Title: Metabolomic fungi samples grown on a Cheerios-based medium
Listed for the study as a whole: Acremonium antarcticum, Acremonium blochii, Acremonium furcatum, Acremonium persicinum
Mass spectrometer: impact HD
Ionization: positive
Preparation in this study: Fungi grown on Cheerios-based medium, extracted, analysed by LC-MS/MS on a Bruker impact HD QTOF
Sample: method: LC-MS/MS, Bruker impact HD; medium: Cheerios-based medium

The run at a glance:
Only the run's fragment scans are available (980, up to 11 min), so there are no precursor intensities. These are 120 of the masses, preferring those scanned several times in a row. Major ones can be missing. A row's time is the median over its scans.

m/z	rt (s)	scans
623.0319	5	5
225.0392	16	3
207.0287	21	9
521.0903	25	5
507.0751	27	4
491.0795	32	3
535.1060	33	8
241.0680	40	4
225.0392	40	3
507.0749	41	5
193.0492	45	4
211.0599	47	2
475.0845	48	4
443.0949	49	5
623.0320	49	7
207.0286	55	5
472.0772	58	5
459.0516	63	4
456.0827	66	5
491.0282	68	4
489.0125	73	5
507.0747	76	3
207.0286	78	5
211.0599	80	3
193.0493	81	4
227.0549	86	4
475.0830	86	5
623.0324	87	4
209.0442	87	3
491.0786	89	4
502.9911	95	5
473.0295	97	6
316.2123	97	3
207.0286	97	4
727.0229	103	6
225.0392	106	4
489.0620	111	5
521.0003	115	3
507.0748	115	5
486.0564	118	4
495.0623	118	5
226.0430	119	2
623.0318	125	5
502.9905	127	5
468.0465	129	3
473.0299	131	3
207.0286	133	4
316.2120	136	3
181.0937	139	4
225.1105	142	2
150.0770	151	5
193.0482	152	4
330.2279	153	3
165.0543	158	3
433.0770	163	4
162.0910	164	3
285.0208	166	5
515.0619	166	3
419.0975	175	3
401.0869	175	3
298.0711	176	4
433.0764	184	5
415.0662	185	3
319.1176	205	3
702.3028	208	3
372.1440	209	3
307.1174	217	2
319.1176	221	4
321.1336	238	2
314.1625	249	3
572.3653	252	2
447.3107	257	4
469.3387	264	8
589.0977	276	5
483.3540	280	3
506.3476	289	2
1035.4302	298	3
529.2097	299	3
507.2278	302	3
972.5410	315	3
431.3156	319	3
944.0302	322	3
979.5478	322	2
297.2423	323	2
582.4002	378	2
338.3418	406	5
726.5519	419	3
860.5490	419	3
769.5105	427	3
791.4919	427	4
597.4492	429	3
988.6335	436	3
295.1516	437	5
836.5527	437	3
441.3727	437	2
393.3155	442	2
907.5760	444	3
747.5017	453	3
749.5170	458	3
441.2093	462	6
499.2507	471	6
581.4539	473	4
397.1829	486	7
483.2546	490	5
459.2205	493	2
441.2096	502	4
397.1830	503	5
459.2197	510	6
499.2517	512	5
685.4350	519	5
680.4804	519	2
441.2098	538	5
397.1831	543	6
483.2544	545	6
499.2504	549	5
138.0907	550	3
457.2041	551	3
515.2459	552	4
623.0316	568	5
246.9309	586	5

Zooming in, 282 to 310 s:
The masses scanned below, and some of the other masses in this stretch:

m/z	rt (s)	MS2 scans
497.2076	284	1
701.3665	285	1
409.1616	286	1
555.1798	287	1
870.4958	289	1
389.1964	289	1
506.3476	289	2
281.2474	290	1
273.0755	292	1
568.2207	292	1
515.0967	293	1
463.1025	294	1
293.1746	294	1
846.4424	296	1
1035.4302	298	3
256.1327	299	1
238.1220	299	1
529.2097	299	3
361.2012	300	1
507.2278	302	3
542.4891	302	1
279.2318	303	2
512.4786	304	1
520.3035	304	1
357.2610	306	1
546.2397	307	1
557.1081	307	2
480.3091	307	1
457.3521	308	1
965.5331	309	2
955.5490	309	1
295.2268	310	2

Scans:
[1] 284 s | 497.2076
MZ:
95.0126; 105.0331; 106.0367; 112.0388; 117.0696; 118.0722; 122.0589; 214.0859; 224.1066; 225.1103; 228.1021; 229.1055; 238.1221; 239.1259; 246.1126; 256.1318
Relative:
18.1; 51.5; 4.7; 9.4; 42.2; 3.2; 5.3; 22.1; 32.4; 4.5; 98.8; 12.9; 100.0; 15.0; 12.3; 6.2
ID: Tentatively O=C(NC(COC(=O)C(Cc1ccccc1)NC(=O)c1ccco1)Cc1ccccc1)c1ccccc1 (C30H28N2O5, [M+H]+). Confidence 0.64. Likely class: Carboxylic acids and derivatives.
Possible structures for C30H28N2O5 [M+H]+ (probability): O=C(NC(COC(=O)C(Cc1ccccc1)NC(=O)c1ccco1)Cc1ccccc1)c1ccccc1 0.64; other 0.36
Assigned peaks: m/z 256.1318 C16H18NO2+; m/z 246.1126 C14H16NO3+; m/z 238.1221 C16H16NO+; m/z 228.1021 C14H14NO2+; m/z 224.1066 C15H14NO+; m/z 214.0859 C13H12NO2+; m/z 122.0589 C7H8NO+; m/z 117.0696 C9H9+; m/z 112.0388 C5H6NO2+; m/z 105.0331 C7H5O+; m/z 95.0126 C5H3O2+

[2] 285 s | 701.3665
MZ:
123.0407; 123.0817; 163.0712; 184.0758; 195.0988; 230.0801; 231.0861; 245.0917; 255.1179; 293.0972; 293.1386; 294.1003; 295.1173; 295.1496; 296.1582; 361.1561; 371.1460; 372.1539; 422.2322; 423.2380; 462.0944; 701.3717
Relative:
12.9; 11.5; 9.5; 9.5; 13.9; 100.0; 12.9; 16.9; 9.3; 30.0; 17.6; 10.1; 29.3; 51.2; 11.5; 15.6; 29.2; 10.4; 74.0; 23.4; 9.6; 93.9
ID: Unassigned.

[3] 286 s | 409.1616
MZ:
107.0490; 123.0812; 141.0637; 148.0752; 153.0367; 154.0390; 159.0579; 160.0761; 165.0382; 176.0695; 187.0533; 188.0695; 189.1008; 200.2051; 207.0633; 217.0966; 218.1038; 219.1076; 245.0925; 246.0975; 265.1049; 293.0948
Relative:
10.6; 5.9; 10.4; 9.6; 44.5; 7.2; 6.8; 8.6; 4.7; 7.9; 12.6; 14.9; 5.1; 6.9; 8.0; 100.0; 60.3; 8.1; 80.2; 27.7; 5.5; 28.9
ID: Tentatively bis(methylthio)silvatin, CSC1C(=O)N(C)C(Cc2ccc(OCC=C(C)C)cc2)(SC)C(=O)N1C or a related isomer (C20H28N2O3S2, [M+H]+). Confidence 0.67. Likely class: Carboxylic acids and derivatives.
Assigned peaks: m/z 293.0948 C14H17N2O3S+; m/z 218.1038 C12H14N2O2+•; m/z 217.0966 C12H13N2O2+; m/z 189.1008 C11H13N2O+; m/z 188.0695 C11H10NO2+; m/z 176.0695 C10H10NO2+; m/z 160.0761 C10H10NO+; m/z 159.0579 C6H11N2OS+; m/z 153.0367 C8H9OS+; m/z 148.0752 C9H10NO+; m/z 107.0490 C7H7O+

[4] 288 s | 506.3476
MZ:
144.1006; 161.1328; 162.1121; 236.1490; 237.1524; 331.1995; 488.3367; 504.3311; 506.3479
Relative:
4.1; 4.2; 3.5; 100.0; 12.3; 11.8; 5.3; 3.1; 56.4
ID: lyso-DGTS or lyso-DGTA betaine lipid; LDGTS 19:5; C29H47NO6; [M+H]+. Double-bond position and branching are not determined.
Assigned peaks: m/z 506.3479 precursor; m/z 488.3367 C29H46NO5+ (loss of H2O); m/z 236.1490 C10H22NO5+; m/z 161.1328 C12H17+; m/z 144.1006 C7H14NO2+

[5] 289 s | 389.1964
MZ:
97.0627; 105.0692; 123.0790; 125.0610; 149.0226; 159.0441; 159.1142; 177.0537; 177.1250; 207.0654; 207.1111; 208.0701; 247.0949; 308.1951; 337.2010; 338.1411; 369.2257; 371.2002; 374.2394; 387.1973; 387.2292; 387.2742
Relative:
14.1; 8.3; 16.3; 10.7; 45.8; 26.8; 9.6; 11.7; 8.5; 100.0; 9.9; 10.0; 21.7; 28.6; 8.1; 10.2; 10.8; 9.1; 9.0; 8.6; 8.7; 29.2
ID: Tentatively COc1c(C)c2c(c(O)c1CC=C(C)CCC=C(C)CCC(=O)O)C(=O)OC2 or a related isomer (C22H28O6, [M+H]+). Confidence 0.64.
Possible structures (probability): COc1c(C)c2c(c(O)c1CC=C(C)CCC=C(C)CCC(=O)O)C(=O)OC2 as [M+H]+ 0.34; COc1c(C)c2c(c(O)c1CC=C(C)CCC(=O)OC1CCCC1)C(=O)OC2 as [M+H]+ 0.15; COc1c(C)c2c(c(O)c1CC=C(C)CCCC(C)C(O)CC(=O)O)C(=O)OC2 as [M+H-H2O]+ 0.06; CCOC(=O)C1CCCC1C(C)=CCc1c(O)c2c(c(C)c1OC)COC2=O as [M+H]+ 0.05; COc1c(C)c2c(c(O)c1CC=C(C)CCCC(C)=CCC(=O)O)C(=O)OC2 as [M+H]+ 0.04; other 0.36
Assigned peaks: m/z 247.0949 C14H15O4+; m/z 207.0654 C11H11O4+; m/z 177.0537 C10H9O3+; m/z 159.0441 C10H7O2+; m/z 149.0226 C8H5O3+; m/z 105.0692 C8H9+

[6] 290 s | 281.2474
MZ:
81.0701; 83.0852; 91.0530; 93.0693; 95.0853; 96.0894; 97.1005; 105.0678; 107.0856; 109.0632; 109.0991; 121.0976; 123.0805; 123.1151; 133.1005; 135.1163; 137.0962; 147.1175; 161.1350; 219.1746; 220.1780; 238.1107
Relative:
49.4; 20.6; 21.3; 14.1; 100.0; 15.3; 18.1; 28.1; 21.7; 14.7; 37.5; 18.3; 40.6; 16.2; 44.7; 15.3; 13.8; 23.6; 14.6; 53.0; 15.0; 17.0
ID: Ion formula C18H33O2+; adduct and structure open. Confidence 1.00.
Assigned peaks: m/z 219.1746 C15H23O+; m/z 137.0962 C9H13O+; m/z 135.1163 C10H15+; m/z 133.1005 C10H13+; m/z 123.0805 C8H11O+; m/z 107.0856 C8H11+; m/z 97.1005 C7H13+; m/z 95.0853 C7H11+; m/z 93.0693 C7H9+; m/z 91.0530 C7H7+; m/z 83.0852 C6H11+; m/z 81.0701 C6H9+

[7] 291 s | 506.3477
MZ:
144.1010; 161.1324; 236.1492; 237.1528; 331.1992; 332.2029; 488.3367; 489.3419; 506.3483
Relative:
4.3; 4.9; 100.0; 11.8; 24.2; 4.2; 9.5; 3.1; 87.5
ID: LDGTS 19:5, C29H47NO6, [M+H]+; lyso-DGTS or lyso-DGTA betaine lipid by its class-specific fragments. The chain is known only by its carbons and double bonds.
Assigned peaks: m/z 506.3483 precursor; m/z 488.3367 C29H46NO5+ (loss of H2O); m/z 236.1492 C10H22NO5+; m/z 161.1324 C12H17+; m/z 144.1010 C7H14NO2+

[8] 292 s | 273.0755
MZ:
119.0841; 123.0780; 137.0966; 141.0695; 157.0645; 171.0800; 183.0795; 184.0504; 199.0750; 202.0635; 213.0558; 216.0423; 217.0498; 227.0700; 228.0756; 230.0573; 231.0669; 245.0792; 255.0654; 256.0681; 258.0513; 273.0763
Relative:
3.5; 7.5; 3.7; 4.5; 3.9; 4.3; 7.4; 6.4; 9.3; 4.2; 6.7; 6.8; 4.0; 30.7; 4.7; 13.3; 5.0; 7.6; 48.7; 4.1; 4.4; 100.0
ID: Ion formula C15H13O5+; adduct and structure open. Confidence 1.00.
Possible structures for C15H12O5 [M+H]+ (probability): Toralactone, COc1cc(O)c2c(O)c3c(=O)oc(C)cc3cc2c1 0.05; 7-hydroxy-9-methoxy-4a-methylbenzo[c]chromene-2,6-dione, COc1cc(O)c2c(c1)C1=CC(=O)C=CC1(C)OC2=O 0.05; alternariol monomethyl ether, COc1cc(O)c2c(=O)oc3cc(O)cc(C)c3c2c1 0.03; other 0.87
Assigned peaks: m/z 273.0763 precursor; m/z 255.0654 C15H11O4+ (loss of H2O); m/z 245.0792 C14H13O4+ (loss of CO); m/z 230.0573 C13H10O4+•; m/z 227.0700 C14H11O3+ (loss of CH2O2); m/z 217.0498 C12H9O4+ (loss of C3H4O); m/z 199.0750 C13H11O2+ (loss of C2H2O3); m/z 184.0504 C12H8O2+•; m/z 183.0795 C13H11O+ (loss of C2H2O4); m/z 171.0800 C12H11O+; m/z 157.0645 C11H9O+; m/z 141.0695 C11H9+

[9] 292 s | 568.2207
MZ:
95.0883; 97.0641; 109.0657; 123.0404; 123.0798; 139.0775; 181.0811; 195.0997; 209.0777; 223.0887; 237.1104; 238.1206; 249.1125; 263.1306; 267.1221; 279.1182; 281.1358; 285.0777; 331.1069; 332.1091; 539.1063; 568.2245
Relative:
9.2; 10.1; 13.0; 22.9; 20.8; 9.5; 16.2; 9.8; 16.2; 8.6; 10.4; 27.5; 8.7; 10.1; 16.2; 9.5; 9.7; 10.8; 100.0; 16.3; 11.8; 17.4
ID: Ion C34H31N3NaO4+, likely [M+Na]+ of C34H31N3O4; structure open. This ion alone may not settle the call. Confidence 0.84.
Assigned peaks: m/z 568.2245 precursor; m/z 331.1069 C20H15N2O3+; m/z 285.0777 C19H11NO2+•; m/z 267.1221 C15H18NNaO2+•; m/z 263.1306 C18H17NO+•; m/z 237.1104 C11H15N3O3+•; m/z 209.0777 C9H14NaO4+; m/z 123.0798 C8H11O+; m/z 97.0641 C6H9O+

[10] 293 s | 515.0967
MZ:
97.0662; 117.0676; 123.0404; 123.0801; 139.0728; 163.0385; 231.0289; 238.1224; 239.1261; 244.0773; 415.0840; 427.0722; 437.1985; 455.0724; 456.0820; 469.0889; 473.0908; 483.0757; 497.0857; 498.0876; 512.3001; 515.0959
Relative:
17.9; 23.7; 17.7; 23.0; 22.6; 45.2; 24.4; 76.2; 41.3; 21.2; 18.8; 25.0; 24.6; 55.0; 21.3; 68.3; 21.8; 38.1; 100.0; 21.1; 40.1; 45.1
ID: Ion C28H19O10+, likely [M+H]+ of C28H18O10; structure open.

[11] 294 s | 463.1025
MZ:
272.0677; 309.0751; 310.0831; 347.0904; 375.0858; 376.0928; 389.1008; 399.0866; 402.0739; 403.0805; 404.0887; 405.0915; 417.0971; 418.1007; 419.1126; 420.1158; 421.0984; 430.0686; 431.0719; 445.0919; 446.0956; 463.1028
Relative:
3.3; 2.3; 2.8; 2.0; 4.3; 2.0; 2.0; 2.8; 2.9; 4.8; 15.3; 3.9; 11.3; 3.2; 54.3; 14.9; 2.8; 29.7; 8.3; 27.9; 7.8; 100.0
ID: Ion C25H19O9+, likely [M+H]+ of C25H18O9; structure open. Confidence 0.83.
Assigned peaks: m/z 463.1028 precursor; m/z 445.0919 C25H17O8+ (loss of H2O); m/z 430.0686 C24H14O8+•; m/z 419.1126 C24H19O7+ (loss of CO2); m/z 417.0971 C24H17O7+ (loss of CH2O2); m/z 404.0887 C23H16O7+•; m/z 403.0805 C23H15O7+ (loss of C2H4O2); m/z 399.0866 C24H15O6+ (loss of CH2O2 + H2O); m/z 375.0858 C22H15O6+ (loss of C3H4O3); m/z 309.0751 C18H13O5+

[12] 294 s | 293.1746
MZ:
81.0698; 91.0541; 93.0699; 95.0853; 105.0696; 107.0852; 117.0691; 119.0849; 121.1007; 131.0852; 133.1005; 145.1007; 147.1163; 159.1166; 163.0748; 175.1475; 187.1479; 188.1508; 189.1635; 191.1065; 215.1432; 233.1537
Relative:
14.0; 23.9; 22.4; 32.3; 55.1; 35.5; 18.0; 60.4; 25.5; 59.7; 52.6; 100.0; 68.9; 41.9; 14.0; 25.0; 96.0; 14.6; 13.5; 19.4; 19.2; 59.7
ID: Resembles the [M+H]+ spectrum of Tulipinolide (C=C1C(=O)OC2C=C(C)CCC=C(C)CC(OC(C)=O)C12, m/z 291.1591); the precursor differs by +H2. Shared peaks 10, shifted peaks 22. Likely C17H24O4, observed as [M+H]+. The link is tentative.
Assigned peaks: m/z 233.1537 C15H21O2+ (loss of C2H4O2); m/z 215.1432 C15H19O+ (loss of C2H6O3); m/z 189.1635 C14H21+; m/z 187.1479 C14H19+; m/z 175.1475 C13H19+; m/z 163.0748 C10H11O2+; m/z 159.1166 C12H15+; m/z 147.1163 C11H15+; m/z 145.1007 C11H13+; m/z 133.1005 C10H13+; m/z 131.0852 C10H11+; m/z 121.1007 C9H13+; m/z 119.0849 C9H11+; m/z 117.0691 C9H9+; m/z 107.0852 C8H11+; m/z 105.0696 C8H9+; m/z 95.0853 C7H11+; m/z 93.0699 C7H9+; m/z 91.0541 C7H7+; m/z 81.0698 C6H9+

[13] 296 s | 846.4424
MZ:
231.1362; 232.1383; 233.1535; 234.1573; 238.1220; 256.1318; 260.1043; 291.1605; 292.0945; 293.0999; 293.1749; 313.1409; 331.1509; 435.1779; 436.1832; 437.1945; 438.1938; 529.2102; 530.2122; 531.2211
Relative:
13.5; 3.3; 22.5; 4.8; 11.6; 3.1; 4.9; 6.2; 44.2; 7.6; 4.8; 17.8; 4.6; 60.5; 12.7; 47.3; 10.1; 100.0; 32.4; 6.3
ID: Ion formula probably C48H64NO12+. This ion alone may not settle the call.

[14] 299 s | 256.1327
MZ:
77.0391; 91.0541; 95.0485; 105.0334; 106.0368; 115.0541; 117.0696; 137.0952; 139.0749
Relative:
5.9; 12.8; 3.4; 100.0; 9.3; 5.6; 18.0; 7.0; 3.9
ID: Ion formula C16H18NO2+; adduct and structure open. Confidence 1.00. Likely class: Benzene and substituted derivatives.
Assigned peaks: m/z 137.0952 C9H13O+; m/z 117.0696 C9H9+; m/z 115.0541 C9H7+; m/z 105.0334 C7H5O+; m/z 91.0541 C7H7+; m/z 77.0391 C6H5+

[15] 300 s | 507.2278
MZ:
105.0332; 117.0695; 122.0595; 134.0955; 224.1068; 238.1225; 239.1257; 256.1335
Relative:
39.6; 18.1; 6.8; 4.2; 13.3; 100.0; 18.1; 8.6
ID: Asperphenamate, C32H30N2O4, [M+H]+, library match (level 2). SMILES c1cccc(C(=O)NC(COC(=O)C(Cc2ccccc2)NC(=O)c2ccccc2)Cc2ccccc2)c1 Isomers are not excluded.
Assigned peaks: m/z 256.1335 C16H18NO2+; m/z 238.1225 C16H16NO+ (*CC(Cc1ccccc1)NC(=O)c1ccccc1); m/z 224.1068 C15H14NO+ (*C(Cc1ccccc1)NC(=O)c1ccccc1); m/z 134.0955 C9H12N+; m/z 122.0595 C7H8NO+ (*NC(=O)c1ccccc1); m/z 117.0695 C9H9+; m/z 105.0332 C7H5O+ benzoyl

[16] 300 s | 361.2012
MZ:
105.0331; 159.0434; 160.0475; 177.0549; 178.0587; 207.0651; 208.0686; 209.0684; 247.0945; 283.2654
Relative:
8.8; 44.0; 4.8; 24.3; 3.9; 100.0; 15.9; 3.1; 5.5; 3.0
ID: Tentatively COc1c(C)c2c(c(O)c1CC=C(C)CCCC(C)C(C)=O)C(=O)OC2 (C21H28O5, [M+H]+). Confidence 0.61. Likely class: Isocoumarans.
Possible structures for C21H28O5 [M+H]+ (probability): COc1c(C)c2c(c(O)c1CC=C(C)CCCC(C)C(C)=O)C(=O)OC2 0.61; COc1c(C)c2c(c(O)c1CC=C(C)CCC=C(C)CCO)C(=O)OC2 0.12; other 0.27
Assigned peaks: m/z 207.0651 C11H11O4+; m/z 177.0549 C10H9O3+; m/z 159.0434 C10H7O2+; m/z 105.0331 C7H5O+

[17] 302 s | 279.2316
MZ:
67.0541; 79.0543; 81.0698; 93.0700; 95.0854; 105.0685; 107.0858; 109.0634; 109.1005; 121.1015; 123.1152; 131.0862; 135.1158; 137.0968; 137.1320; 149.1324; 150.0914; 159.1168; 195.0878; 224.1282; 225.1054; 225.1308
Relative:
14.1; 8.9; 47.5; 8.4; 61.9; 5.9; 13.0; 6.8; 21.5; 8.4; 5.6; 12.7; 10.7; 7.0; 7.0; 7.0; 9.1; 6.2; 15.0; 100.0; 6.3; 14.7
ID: Ion formula C18H31O2+; adduct and structure open. Confidence 1.00.
Assigned peaks: m/z 149.1324 C11H17+; m/z 137.1320 C10H17+; m/z 135.1158 C10H15+; m/z 131.0862 C10H11+; m/z 121.1015 C9H13+; m/z 109.1005 C8H13+; m/z 107.0858 C8H11+; m/z 95.0854 C7H11+; m/z 93.0700 C7H9+; m/z 81.0698 C6H9+; m/z 79.0543 C6H7+; m/z 67.0541 C5H7+

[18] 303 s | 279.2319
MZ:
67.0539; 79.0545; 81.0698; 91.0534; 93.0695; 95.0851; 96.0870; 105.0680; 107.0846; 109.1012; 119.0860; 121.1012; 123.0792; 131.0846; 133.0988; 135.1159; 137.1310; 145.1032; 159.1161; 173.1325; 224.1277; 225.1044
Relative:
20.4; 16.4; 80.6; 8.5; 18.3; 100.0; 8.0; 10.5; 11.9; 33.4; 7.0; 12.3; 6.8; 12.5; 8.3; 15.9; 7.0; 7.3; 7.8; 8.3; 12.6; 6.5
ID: Ion formula C18H31O2+; adduct and structure open. Confidence 1.00. Likely class: Fatty Acyls.
Assigned peaks: m/z 135.1159 C10H15+; m/z 131.0846 C10H11+; m/z 123.0792 C8H11O+; m/z 121.1012 C9H13+; m/z 119.0860 C9H11+; m/z 109.1012 C8H13+; m/z 107.0846 C8H11+; m/z 95.0851 C7H11+; m/z 93.0695 C7H9+; m/z 91.0534 C7H7+; m/z 81.0698 C6H9+; m/z 79.0545 C6H7+; m/z 67.0539 C5H7+

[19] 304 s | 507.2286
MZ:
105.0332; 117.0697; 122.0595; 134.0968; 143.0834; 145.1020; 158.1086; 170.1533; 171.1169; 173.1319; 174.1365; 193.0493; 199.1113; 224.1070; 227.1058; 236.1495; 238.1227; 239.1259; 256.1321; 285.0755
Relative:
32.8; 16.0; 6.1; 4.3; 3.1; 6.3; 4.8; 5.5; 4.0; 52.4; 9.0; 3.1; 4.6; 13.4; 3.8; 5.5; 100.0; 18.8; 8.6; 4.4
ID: Formula C32H30N2O4, ion [M+H]+. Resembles Asperphenamate (O=C(NC(COC(=O)C(Cc1ccccc1)NC(=O)c1ccccc1)Cc1ccccc1)c1ccccc1) but not peak for peak; possibly an isomer.
Assigned peaks: m/z 256.1321 C16H18NO2+; m/z 238.1227 C16H16NO+; m/z 224.1070 C15H14NO+; m/z 134.0968 C9H12N+; m/z 122.0595 C7H8NO+; m/z 117.0697 C9H9+; m/z 105.0332 C7H5O+

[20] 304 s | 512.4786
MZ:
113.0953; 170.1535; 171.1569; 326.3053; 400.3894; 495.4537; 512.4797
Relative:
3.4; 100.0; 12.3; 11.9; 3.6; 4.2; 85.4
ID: Ion formula probably C30H62N3O3+. Confidence 0.67.
Assigned peaks: m/z 512.4797 precursor; m/z 326.3053 C20H40NO2+; m/z 170.1535 C10H20NO+

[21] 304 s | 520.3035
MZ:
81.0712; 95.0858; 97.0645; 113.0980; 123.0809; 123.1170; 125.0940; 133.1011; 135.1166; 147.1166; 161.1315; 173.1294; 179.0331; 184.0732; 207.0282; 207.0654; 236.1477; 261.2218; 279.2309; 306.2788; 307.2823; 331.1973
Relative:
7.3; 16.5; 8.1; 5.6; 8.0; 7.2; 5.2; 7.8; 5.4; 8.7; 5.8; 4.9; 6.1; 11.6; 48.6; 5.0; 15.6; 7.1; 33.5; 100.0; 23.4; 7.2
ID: Ion formula probably C25H47NO8P+. Confidence 0.80.
Possible structures (probability): CCCCCC=CCC=CCCCCCCCC(=O)NCCOP(=O)(O)OCC(O)COC(C)=O as [M+H]+ 0.34; CC(CCC(=O)OCOP(=O)(O)O)C1CCC2C3C(O)CC4CC(O)CCC4(C)C3CCC12C as [M+NH4]+ 0.17; CC(CCC(=O)O)C1CCC2C3C(O)CC4CC(OCOP(=O)(O)O)CCC4(C)C3CCC12C as [M+NH4]+ 0.14; CC(CCC(=O)O)C1CCC2C3C(OCOP(=O)(O)O)CC4CC(O)CCC4(C)C3CCC12C as [M+NH4]+ 0.06; other 0.29
Assigned peaks: m/z 306.2788 C20H36NO+; m/z 279.2309 C18H31O2+; m/z 236.1477 C10H22NO5+; m/z 207.0654 C11H11O4+; m/z 207.0282 C10H7O5+; m/z 184.0732 C5H15NO4P+; m/z 179.0331 C9H7O4+; m/z 161.1315 C12H17+; m/z 147.1166 C11H15+; m/z 135.1166 C10H15+; m/z 133.1011 C10H13+; m/z 123.1170 C9H15+; m/z 123.0809 C8H11O+; m/z 97.0645 C6H9O+; m/z 95.0858 C7H11+

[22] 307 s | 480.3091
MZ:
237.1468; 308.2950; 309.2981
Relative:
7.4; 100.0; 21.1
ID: Ion formula C23H47NO7P+; adduct and structure open.

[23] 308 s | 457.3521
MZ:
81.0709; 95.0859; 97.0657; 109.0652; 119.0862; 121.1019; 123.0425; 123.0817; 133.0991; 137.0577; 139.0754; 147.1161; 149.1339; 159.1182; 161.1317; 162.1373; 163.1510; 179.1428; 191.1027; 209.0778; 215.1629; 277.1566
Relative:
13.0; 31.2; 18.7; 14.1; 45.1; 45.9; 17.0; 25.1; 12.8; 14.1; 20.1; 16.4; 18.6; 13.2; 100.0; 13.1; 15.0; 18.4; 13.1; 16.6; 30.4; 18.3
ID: Ion formula probably C26H49O6+. Confidence 0.55.
Possible structures for C26H48O6 [M+H]+ (probability): CCCCCCCCCCCC(O)CCCC(O)CC(O)CC1CC2CC(CC(=O)O2)O1 0.10; other 0.90
Assigned peaks: m/z 215.1629 C12H23O3+; m/z 179.1428 C12H19O+; m/z 161.1317 C12H17+; m/z 147.1161 C11H15+; m/z 139.0754 C8H11O2+; m/z 119.0862 C9H11+; m/z 109.0652 C7H9O+; m/z 95.0859 C7H11+

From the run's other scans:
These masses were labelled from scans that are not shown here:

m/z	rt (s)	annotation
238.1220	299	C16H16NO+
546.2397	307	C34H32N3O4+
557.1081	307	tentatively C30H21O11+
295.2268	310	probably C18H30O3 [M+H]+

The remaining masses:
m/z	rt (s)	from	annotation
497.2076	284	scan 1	tentatively O=C(NC(COC(=O)C(Cc1ccccc1)NC(=O)c1ccco1)Cc1ccccc1)c1ccccc1, C30H28N2O5 [M+H]+
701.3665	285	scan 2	unknown
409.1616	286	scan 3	tentatively bis(methylthio)silvatin or an isomer, C20H28N2O3S2 [M+H]+
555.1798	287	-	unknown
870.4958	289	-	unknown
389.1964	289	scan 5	tentatively COc1c(C)c2c(c(O)c1CC=C(C)CCC=C(C)CCC(=O)O)C(=O)OC2 or an isomer, C22H28O6 [M+H]+
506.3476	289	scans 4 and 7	LDGTS 19:5, C29H47NO6 [M+H]+
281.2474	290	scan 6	C18H33O2+
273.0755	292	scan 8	C15H13O5+
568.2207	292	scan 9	probably C34H31N3O4 [M+Na]+
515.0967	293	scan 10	probably C28H18O10 [M+H]+
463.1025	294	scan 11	probably C25H18O9 [M+H]+
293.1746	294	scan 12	probably C17H24O4 [M+H]+
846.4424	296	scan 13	tentatively C48H64NO12+
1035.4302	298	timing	probably [2M+Na]+ of the molecule that gives 507.2278 (putatively Asperphenamate)
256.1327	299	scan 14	C16H18NO2+
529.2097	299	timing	probably [M+Na]+ of the molecule that gives 507.2278 (putatively Asperphenamate)
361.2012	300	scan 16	tentatively COc1c(C)c2c(c(O)c1CC=C(C)CCCC(C)C(C)=O)C(=O)OC2, C21H28O5 [M+H]+
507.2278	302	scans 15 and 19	putatively Asperphenamate, C32H30N2O4 [M+H]+
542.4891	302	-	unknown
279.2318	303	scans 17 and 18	C18H31O2+
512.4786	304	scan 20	tentatively C30H62N3O3+
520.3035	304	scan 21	tentatively C25H47NO8P+
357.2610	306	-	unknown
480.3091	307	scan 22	probably C23H47NO7P+
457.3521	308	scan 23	tentatively C26H49O6+
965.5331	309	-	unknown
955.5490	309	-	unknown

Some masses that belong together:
- At 302 s, 3 masses probably come from one molecule, putatively Asperphenamate (C32H30N2O4): 507.2278 [M+H]+, 529.2097 [M+Na]+ and 1035.4302 [2M+Na]+.